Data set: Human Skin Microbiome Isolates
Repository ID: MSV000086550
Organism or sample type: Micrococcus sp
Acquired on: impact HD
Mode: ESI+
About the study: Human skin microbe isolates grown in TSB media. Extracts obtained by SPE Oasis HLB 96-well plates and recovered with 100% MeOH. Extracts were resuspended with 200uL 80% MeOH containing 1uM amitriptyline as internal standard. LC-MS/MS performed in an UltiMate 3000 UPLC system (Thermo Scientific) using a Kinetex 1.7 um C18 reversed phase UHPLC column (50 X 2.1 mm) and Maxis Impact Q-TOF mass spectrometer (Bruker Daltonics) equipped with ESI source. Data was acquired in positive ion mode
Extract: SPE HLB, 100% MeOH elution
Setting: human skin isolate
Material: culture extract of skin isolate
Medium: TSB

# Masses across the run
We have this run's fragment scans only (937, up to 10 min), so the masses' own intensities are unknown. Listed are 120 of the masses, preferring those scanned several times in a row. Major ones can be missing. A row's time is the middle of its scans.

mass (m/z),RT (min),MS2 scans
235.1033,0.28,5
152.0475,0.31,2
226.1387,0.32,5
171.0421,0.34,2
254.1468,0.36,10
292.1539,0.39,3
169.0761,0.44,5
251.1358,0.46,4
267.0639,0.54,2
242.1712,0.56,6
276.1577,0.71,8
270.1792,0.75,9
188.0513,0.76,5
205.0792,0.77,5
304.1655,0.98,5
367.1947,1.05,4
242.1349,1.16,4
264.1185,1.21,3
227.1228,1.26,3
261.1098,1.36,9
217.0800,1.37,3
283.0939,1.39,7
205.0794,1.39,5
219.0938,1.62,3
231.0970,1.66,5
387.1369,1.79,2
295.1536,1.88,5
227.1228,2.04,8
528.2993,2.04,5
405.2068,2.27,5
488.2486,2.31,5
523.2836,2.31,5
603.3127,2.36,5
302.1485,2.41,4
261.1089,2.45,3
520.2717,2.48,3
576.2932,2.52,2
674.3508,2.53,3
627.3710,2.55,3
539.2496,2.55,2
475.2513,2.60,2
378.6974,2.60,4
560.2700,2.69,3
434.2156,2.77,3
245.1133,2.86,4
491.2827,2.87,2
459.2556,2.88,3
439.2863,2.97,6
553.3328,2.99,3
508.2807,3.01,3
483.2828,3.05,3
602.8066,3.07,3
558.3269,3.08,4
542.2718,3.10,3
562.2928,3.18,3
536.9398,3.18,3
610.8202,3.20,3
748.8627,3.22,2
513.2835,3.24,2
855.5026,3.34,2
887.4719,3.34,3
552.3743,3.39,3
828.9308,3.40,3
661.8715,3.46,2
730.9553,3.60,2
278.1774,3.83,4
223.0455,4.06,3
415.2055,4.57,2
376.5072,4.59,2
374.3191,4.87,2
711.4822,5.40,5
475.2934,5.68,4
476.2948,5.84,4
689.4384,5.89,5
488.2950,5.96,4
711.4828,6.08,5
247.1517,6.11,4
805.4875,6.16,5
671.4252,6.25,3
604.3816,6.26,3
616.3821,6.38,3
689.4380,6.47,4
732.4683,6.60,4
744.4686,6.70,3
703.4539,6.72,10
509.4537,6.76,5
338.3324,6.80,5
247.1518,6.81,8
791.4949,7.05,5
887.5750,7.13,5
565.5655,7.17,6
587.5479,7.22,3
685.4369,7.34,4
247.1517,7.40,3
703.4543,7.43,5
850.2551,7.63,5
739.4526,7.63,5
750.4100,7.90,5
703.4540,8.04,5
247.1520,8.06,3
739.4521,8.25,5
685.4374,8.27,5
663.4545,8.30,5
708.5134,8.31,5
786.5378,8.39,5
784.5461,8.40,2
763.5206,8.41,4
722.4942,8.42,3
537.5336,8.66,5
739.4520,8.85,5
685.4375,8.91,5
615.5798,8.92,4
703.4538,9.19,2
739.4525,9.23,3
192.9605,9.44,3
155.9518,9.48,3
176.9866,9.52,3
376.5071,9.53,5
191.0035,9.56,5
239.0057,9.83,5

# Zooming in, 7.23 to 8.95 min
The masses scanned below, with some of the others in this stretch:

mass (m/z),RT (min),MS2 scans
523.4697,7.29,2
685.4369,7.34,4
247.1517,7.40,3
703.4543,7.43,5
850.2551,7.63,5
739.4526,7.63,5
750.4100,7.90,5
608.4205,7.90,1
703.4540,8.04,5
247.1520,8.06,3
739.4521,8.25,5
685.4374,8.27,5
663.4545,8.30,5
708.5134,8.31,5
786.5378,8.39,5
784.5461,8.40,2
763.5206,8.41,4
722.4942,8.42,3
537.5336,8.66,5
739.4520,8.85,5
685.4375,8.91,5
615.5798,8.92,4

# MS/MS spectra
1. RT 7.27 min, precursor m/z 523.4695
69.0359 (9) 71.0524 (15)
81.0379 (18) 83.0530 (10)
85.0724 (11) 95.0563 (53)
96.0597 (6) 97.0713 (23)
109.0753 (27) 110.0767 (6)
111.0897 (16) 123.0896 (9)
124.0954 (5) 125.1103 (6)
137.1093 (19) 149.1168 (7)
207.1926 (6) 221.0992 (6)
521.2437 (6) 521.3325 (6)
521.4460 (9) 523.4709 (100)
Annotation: Low-mass fragments fit 149.1168 C7H17O3+.

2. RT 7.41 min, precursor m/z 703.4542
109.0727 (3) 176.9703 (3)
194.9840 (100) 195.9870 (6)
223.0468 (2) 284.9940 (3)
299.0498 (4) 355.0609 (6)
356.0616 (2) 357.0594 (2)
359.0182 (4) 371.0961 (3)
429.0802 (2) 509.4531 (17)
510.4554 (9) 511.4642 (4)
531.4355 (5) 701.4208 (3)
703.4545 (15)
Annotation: Ion formula probably C35H69NaO10P+.
Assigned peaks: m/z 509.4531 C30H62NaO4+; m/z 703.4545 C35H69NaO10P+ (precursor)

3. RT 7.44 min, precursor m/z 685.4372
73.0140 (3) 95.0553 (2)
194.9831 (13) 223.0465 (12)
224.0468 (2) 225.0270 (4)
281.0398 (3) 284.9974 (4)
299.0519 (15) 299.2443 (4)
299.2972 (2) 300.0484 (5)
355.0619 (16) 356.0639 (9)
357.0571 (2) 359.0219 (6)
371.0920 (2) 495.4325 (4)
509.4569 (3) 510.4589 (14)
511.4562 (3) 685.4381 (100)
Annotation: Ion formula probably C42H63NaO4P+. Another ion of the same compound would help confirm this.

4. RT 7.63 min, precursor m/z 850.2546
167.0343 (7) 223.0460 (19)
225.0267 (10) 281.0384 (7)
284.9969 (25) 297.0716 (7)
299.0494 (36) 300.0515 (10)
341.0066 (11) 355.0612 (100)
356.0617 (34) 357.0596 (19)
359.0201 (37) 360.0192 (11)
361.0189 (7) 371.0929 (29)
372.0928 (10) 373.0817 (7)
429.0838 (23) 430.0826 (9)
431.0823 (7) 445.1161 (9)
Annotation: Ion formula probably C42H44NO18+. Another ion of the same compound would help confirm this.
Assigned peaks: m/z 167.0343 C8H7O4+; m/z 225.0267 C9H7NO6+•; m/z 284.9969 C6H7NO12+•; m/z 357.0596 C18H13O8+; m/z 360.0192 C12H10NO12+; m/z 361.0189 C16H9O10+; m/z 372.0928 C15H18NO10+; m/z 429.0838 C24H15NO7+•; m/z 430.0826 C13H20NO15+; m/z 431.0823 C17H19O13+

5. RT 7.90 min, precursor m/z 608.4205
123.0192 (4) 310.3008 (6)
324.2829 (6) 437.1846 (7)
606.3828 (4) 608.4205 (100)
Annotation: Ion formula probably C31H64NO6P2+. A better scan would help confirm this.

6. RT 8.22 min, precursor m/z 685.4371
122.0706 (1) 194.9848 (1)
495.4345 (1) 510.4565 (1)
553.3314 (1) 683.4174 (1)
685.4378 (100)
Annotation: Composition C42H63NaO4P+; not identified further. Another ion of the same compound would help confirm this.

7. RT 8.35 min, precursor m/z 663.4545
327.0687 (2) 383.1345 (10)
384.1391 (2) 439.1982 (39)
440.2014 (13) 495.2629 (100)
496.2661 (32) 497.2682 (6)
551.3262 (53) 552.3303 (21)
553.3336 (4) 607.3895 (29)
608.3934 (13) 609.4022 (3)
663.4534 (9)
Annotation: Composition C42H64O4P+; not identified further. A better scan would help confirm this.

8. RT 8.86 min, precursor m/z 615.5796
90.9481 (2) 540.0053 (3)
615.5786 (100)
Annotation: Ion formula probably C38H76N2NaO2+. A better scan would help confirm this.

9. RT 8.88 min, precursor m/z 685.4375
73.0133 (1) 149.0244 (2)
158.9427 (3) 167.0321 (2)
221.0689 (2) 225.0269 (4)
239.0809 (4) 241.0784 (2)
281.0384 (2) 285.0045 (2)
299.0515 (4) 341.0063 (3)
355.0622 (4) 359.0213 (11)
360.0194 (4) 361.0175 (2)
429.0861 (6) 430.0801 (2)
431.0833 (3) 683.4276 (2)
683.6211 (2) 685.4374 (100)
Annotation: Composition C42H63NaO4P+; not identified further. Another ion of the same compound would help confirm this.

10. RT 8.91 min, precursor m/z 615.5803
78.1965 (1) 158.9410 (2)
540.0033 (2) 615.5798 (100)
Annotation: Likely inorganic or metal-containing ion. A better scan would help confirm this.

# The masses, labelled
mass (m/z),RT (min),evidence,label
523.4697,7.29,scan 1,unlabelled
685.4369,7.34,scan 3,tentatively C42H63NaO4P+
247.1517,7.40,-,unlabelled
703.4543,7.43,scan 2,tentatively C35H69NaO10P+
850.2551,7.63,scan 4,tentatively C42H44NO18+
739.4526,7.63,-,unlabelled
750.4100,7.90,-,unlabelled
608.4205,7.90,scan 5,tentatively C31H64NO6P2+
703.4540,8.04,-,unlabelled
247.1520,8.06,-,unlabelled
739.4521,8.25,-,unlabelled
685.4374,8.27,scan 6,probably C42H63NaO4P+
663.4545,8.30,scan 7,probably C42H64O4P+
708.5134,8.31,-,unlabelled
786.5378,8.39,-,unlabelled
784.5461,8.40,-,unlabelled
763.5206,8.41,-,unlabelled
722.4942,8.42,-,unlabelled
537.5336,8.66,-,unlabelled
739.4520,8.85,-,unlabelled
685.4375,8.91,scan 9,probably C42H63NaO4P+
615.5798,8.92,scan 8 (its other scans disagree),tentatively C38H76N2NaO2+